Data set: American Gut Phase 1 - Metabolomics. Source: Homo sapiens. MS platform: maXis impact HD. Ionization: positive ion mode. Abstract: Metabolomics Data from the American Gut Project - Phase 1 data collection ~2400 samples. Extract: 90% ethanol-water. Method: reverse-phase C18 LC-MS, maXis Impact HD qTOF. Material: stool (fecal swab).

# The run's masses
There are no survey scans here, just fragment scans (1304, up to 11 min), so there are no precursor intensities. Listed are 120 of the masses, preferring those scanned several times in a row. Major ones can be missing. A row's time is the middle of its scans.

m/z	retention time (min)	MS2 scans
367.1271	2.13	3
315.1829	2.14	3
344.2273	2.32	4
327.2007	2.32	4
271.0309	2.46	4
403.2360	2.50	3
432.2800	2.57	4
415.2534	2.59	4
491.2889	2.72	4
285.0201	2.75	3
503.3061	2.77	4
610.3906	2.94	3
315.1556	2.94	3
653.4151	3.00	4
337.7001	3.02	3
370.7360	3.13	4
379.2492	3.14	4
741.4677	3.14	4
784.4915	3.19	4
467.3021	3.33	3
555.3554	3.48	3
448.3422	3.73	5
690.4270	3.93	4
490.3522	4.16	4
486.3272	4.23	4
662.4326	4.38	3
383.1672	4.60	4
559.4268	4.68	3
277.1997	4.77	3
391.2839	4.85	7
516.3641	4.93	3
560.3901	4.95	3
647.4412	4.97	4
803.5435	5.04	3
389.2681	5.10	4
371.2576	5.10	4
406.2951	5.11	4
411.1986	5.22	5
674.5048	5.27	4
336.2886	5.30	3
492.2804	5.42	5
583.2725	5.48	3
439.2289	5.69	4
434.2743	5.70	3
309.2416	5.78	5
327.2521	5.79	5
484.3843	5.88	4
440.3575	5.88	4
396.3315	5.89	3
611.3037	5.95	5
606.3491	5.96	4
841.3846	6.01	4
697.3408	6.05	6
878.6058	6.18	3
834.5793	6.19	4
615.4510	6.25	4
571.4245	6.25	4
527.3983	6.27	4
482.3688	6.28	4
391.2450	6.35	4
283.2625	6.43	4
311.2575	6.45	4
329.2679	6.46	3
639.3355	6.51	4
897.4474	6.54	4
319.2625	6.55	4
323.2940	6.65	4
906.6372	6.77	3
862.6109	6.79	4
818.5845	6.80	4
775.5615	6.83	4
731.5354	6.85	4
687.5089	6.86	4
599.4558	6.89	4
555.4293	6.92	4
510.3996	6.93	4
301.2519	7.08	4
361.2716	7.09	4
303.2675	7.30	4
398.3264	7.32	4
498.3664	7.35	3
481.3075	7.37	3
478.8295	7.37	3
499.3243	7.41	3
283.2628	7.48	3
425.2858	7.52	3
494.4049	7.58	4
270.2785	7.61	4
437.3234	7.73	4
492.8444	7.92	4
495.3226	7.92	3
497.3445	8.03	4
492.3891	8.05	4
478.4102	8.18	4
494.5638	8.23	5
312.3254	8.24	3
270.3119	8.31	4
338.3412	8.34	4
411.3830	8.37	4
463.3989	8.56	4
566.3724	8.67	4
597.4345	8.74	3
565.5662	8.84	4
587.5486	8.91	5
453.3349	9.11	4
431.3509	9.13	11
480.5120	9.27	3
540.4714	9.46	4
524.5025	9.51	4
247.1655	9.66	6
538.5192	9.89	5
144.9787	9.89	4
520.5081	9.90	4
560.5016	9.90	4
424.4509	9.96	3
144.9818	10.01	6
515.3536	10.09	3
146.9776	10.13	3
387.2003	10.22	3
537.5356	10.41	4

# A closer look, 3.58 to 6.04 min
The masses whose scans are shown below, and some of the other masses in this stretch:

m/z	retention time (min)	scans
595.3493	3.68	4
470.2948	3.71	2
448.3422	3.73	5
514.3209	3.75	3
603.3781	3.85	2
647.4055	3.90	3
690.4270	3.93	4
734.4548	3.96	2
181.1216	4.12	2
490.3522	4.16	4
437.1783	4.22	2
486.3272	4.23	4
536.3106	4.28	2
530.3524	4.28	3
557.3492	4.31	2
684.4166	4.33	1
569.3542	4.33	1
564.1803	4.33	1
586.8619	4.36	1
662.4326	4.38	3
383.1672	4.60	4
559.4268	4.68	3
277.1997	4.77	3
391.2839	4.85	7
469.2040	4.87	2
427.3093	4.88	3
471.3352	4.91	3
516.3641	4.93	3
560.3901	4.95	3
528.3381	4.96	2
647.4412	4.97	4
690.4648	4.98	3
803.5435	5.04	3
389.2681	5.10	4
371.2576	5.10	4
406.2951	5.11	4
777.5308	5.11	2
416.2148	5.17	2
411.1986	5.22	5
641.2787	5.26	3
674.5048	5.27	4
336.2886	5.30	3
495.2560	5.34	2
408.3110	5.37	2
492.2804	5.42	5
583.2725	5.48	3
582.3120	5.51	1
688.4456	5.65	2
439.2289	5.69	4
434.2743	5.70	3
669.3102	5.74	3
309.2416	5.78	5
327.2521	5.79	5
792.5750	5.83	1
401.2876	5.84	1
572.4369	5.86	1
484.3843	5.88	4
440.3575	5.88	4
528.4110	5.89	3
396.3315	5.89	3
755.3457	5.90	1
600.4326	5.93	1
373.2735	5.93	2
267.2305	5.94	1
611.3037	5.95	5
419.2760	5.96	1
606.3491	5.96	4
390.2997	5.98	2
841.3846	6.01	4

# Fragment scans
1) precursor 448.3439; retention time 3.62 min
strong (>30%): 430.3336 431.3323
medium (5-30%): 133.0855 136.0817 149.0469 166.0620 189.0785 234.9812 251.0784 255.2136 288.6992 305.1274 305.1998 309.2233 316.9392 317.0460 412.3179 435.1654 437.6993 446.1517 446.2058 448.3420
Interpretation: Ion formula C27H46NO4+; adduct and structure open. A better scan would help confirm this.

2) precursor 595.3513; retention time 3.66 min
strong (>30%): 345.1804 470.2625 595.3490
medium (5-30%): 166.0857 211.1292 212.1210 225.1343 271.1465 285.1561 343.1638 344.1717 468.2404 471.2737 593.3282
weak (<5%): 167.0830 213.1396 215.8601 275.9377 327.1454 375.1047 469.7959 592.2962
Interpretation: Ion C33H47N4O6+, likely [M+H]+ of C33H46N4O6; structure open. A better scan would help confirm this. Confidence 0.75.
Annotated peaks: 166.0857 C9H12NO2+; 211.1292 C7H19N2O5+; 225.1343 C10H17N4O2+; 271.1465 C21H19+; 285.1561 C12H21N4O4+; 327.1454 C17H19N4O3+; 343.1638 C19H23N2O4+; 344.1717 C19H24N2O4+•; 345.1804 C19H25N2O4+; 470.2625 C26H36N3O5+; 471.2737 C28H39O6+; 595.3490 C33H47N4O6+ (precursor)

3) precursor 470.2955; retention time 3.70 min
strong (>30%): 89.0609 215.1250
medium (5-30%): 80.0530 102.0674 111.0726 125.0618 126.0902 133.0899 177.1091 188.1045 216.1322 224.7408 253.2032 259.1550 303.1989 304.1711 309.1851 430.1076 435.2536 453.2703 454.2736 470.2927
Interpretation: Ion formula C21H44NO10+; adduct and structure open. A better scan would help confirm this.

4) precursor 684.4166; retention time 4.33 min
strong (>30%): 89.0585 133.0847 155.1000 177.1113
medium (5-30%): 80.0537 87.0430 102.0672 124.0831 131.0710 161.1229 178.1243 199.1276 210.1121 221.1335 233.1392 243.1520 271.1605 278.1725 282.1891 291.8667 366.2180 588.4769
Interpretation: Best ion formula, uncertain: C30H63NNaO14+. Another ion of the same compound would help confirm this.

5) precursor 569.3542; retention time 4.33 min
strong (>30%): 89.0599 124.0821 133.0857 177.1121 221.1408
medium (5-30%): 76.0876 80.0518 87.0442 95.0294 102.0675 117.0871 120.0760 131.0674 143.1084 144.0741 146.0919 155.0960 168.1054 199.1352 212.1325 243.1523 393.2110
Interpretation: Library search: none. No confident formula. Small ions: 146.0919 C5H12N3O2+, 89.0599 C4H9O2+, 87.0442 C4H7O2+, 76.0876 C2H10N3+. Possible markers: 89.0599 (polyethylene glycol unit).

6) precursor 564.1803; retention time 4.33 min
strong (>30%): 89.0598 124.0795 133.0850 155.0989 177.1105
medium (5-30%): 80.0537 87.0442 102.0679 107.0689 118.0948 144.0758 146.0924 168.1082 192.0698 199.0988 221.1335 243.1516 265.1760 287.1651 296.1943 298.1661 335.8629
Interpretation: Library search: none. No confident formula. Small ions: 144.0758 C5H10N3O2+, 89.0598 C4H9O2+, 87.0442 C4H7O2+. Possible markers: 89.0598 (polyethylene glycol unit).

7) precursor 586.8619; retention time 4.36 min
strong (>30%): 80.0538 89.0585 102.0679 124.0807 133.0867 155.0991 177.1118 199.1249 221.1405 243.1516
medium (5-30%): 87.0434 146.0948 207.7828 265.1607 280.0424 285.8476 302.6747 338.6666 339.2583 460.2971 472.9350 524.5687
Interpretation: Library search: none. No confident formula. Small ions: 133.0867 C6H13O3+, 87.0434 C4H7O2+. Possible markers: 133.0867 (polyethylene glycol unit).

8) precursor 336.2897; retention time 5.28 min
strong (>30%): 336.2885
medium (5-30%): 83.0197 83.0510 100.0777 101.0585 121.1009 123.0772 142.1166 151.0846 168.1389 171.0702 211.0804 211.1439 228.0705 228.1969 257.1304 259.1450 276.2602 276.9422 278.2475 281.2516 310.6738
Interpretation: Ion formula C21H38NO2+; adduct and structure open.

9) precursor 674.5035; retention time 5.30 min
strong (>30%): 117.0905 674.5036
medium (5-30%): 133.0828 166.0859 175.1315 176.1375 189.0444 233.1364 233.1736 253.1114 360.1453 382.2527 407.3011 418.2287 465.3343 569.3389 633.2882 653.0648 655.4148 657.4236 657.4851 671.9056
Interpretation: Best ion formula, uncertain: C33H72NO12+. A better scan would help confirm this.

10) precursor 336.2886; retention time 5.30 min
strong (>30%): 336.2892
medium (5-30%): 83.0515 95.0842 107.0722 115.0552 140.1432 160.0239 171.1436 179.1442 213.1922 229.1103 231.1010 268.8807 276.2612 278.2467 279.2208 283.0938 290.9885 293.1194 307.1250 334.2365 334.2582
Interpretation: Best ion formula, uncertain: C21H38NO2+.

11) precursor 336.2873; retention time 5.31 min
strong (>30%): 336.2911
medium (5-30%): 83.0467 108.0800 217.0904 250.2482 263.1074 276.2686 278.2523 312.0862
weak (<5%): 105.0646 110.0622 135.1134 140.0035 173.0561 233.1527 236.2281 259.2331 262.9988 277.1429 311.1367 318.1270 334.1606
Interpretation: Best ion formula, uncertain: C21H38NO2+. A better scan would help confirm this.

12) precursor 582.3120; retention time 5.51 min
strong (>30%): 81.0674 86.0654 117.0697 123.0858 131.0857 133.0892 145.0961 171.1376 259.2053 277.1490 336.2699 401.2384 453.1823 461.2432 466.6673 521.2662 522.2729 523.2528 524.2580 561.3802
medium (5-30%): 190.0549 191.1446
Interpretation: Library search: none. No confident formula. Small ions: 145.0961 C6H13N2O2+, 131.0857 C10H11+, 117.0697 C9H9+.

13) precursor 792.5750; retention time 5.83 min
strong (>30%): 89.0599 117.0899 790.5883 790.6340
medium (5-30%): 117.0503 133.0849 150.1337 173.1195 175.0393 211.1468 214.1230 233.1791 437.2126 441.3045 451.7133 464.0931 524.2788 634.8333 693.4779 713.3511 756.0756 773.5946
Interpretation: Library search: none. No confident formula. Small ions: 89.0599 C4H9O2+. Possible markers: 89.0599 (polyethylene glycol unit).

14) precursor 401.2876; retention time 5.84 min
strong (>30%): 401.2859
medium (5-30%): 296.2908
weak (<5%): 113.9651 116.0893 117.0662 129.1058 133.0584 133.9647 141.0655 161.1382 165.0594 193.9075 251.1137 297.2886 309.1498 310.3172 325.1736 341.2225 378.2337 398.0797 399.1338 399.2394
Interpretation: Ion formula C20H42NaO6+; adduct and structure open. Another ion of the same compound would help confirm this.

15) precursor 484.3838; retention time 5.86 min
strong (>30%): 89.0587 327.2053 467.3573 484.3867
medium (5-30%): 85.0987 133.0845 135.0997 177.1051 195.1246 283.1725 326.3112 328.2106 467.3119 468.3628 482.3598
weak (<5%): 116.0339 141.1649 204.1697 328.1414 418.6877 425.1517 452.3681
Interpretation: Best ion formula, uncertain: C24H54NO8+. A better scan would help confirm this. Confidence 0.73.
Structure candidates for C24H50O8 [M+NH4]+, most likely first: CCCCCCCCCCOCCOCCOCCOCCOCCOCCOCCO, p=0.24; CCCCCCCCCCC(O)COCCOCCOCCOCCOCCOCCO, p=0.04; not listed, p=0.72
Annotated peaks: 89.0587 C4H9O2+; 467.3573 C24H51O8+ (NH3 lost); 484.3867 C24H54NO8+ (precursor)

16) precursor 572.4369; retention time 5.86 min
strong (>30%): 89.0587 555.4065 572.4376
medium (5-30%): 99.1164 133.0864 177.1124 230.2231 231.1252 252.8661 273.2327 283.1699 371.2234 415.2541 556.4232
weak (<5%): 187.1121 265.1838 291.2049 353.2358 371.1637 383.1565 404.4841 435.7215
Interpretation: Best ion formula, uncertain: C28H62NO10+. Confidence 0.58.
Structure candidates for C28H58O10 [M+NH4]+, most likely first: CCCCCCCCCCOCCOCCOCCOCCOCCOCCOCCOCCOCCO, p=0.21; not listed, p=0.79
Annotated peaks: 89.0587 C4H9O2+; 99.1164 C7H15+; 133.0864 C6H13O3+; 177.1124 C8H17O4+; 187.1121 C13H15O+; 231.1252 C14H17NO2+•; 283.1699 C19H23O2+; 415.2541 C18H39O10+; 555.4065 C28H59O10+ (NH3 lost); 572.4376 C28H62NO10+ (precursor)

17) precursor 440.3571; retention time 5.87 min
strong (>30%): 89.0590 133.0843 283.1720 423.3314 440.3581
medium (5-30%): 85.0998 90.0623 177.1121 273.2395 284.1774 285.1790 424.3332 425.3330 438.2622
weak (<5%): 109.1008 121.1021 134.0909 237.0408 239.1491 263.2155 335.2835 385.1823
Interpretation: Ion formula C22H50NO7+; adduct and structure open. A better scan would help confirm this.

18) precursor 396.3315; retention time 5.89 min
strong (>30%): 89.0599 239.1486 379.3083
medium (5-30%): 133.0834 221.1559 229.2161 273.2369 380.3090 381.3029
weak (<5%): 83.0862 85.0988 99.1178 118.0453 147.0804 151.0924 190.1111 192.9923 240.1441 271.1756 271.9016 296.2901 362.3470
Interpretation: Ion formula C20H46NO6+; adduct and structure open. A better scan would help confirm this.

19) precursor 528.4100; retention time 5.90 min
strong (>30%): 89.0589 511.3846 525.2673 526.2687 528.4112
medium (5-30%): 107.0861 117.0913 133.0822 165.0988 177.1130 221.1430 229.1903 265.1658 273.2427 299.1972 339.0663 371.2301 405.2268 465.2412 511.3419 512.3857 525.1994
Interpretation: Ion C26H58NO9+, likely [M+NH4]+ of C26H54O9; structure open.

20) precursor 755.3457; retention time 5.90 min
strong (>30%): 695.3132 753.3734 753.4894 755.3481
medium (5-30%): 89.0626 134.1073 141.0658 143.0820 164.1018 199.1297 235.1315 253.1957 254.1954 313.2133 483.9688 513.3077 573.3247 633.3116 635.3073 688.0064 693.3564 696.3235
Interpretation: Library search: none. No confident formula.

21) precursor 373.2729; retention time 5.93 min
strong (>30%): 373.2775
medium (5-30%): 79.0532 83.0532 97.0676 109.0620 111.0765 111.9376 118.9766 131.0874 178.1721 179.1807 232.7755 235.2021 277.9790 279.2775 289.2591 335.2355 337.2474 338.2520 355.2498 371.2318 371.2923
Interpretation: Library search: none. No confident formula. Small ions: 79.0532 C6H7+.

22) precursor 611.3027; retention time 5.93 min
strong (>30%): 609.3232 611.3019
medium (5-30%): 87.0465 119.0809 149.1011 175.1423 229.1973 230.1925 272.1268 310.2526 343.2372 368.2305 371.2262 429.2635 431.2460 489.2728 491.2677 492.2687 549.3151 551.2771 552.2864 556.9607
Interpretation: Best ion formula, uncertain: C29H48NaO12+. A better scan would help confirm this.

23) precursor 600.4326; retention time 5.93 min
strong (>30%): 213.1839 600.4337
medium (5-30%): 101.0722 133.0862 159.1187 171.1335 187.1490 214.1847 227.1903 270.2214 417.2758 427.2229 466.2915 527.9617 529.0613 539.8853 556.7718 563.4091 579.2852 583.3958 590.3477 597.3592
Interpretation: Ion formula C29H62NO11+; adduct and structure open. A better scan would help confirm this. Some main peaks are unassigned, so the spectrum may be mixed.

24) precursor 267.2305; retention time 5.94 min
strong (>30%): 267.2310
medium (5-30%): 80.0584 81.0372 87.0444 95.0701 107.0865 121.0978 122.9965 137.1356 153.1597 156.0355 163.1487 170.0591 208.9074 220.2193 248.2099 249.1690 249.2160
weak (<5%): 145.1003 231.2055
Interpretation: Ion formula C17H31O2+; adduct and structure open. A better scan would help confirm this.

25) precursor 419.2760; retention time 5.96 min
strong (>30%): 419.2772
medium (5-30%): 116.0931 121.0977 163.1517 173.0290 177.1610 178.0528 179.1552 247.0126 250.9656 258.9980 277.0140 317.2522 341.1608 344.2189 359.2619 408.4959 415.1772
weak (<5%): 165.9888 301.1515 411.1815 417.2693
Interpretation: Best ion formula, uncertain: C25H39O5+. A better scan would help confirm this.

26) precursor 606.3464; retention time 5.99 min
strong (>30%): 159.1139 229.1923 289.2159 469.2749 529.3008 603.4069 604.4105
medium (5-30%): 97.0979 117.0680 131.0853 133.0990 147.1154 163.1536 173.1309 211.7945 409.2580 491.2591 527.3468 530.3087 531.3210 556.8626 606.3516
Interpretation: Best ion formula, uncertain: C29H52NO12+. A better scan would help confirm this.

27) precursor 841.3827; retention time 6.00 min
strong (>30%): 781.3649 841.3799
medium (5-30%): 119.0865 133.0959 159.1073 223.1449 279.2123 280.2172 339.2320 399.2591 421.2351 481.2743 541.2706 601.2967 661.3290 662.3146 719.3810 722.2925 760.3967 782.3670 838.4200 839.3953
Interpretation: Best ion formula, uncertain: C39H62NaO18+. Another ion of the same compound would help confirm this.

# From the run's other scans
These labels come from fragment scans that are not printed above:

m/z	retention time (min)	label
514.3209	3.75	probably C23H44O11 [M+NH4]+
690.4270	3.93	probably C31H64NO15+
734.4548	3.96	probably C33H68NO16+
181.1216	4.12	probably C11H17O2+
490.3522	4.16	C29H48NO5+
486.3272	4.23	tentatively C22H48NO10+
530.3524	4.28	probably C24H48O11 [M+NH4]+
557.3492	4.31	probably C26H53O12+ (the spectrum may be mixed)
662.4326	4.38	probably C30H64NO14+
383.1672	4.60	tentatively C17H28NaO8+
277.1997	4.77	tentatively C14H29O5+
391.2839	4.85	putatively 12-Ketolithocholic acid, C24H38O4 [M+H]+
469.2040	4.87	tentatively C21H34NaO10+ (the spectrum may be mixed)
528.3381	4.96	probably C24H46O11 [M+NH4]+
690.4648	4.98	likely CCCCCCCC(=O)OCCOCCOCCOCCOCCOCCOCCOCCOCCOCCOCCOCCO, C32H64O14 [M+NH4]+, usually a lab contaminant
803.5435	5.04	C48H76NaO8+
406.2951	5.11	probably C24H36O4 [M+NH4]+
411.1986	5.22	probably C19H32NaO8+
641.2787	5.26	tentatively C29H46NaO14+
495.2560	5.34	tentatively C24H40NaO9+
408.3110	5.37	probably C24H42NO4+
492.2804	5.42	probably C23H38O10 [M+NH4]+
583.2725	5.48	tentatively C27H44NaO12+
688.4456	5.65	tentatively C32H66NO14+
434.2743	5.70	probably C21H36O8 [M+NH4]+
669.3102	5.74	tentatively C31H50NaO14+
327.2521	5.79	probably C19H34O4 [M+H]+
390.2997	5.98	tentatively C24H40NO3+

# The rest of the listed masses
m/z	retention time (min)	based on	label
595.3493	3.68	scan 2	probably C33H46N4O6 [M+H]+
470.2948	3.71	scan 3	probably C21H44NO10+
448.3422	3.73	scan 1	probably C27H46NO4+
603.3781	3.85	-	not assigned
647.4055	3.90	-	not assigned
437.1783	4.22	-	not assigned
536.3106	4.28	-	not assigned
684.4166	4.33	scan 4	tentatively C30H63NNaO14+
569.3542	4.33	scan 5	not assigned
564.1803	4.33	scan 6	not assigned
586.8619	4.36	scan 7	not assigned
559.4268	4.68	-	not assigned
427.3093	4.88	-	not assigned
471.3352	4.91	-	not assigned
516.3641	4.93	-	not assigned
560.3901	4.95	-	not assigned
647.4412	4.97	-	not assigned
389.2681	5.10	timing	probably [M+H]+ of the molecule that gives 406.2951 (C24H36O4)
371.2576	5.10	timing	probably [M+H-H2O]+ of the molecule that gives 406.2951 (C24H36O4)
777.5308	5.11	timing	probably [2M+H]+ of the molecule that gives 406.2951 (C24H36O4)
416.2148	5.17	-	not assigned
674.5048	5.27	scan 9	tentatively C33H72NO12+
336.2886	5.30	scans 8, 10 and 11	probably C21H38NO2+
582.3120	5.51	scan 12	not assigned
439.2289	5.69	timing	probably [M+Na]+ of the molecule that gives 434.2743 (C21H36O8)
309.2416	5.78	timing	probably [M+H-H2O]+ of the molecule that gives 327.2521 (C19H34O4)
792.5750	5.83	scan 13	not assigned
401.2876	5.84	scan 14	probably C20H42NaO6+
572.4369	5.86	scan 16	tentatively C28H62NO10+, in a PEG-type series, so probably a contaminant
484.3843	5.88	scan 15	tentatively C24H54NO8+, in a PEG-type series, so probably a contaminant
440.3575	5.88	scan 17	probably C22H50NO7+, in a PEG-type series, so probably a contaminant
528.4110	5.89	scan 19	probably C26H54O9 [M+NH4]+, in a PEG-type series, so probably a contaminant
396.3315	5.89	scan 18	probably C20H46NO6+, in a PEG-type series, so probably a contaminant
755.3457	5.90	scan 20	not assigned
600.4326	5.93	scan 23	probably C29H62NO11+ (the spectrum may be mixed)
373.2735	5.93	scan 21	not assigned
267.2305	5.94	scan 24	probably C17H31O2+
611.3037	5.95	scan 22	tentatively C29H48NaO12+
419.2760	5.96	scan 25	tentatively C25H39O5+
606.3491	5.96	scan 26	tentatively C29H52NO12+
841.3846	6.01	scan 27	tentatively C39H62NaO18+

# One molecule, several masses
- At 5.11 min, 4 masses probably come from one molecule, C24H36O4: 406.2951 [M+NH4]+, 389.2681 [M+H]+, 371.2576 [M+H-H2O]+ and 777.5308 [2M+H]+.
- At 5.70 min, 2 masses probably come from one molecule, C21H36O8: 434.2743 [M+NH4]+ and 439.2289 [M+Na]+.
- At 5.79 min, 2 masses probably come from one molecule, C19H34O4: 327.2521 [M+H]+ and 309.2416 [M+H-H2O]+.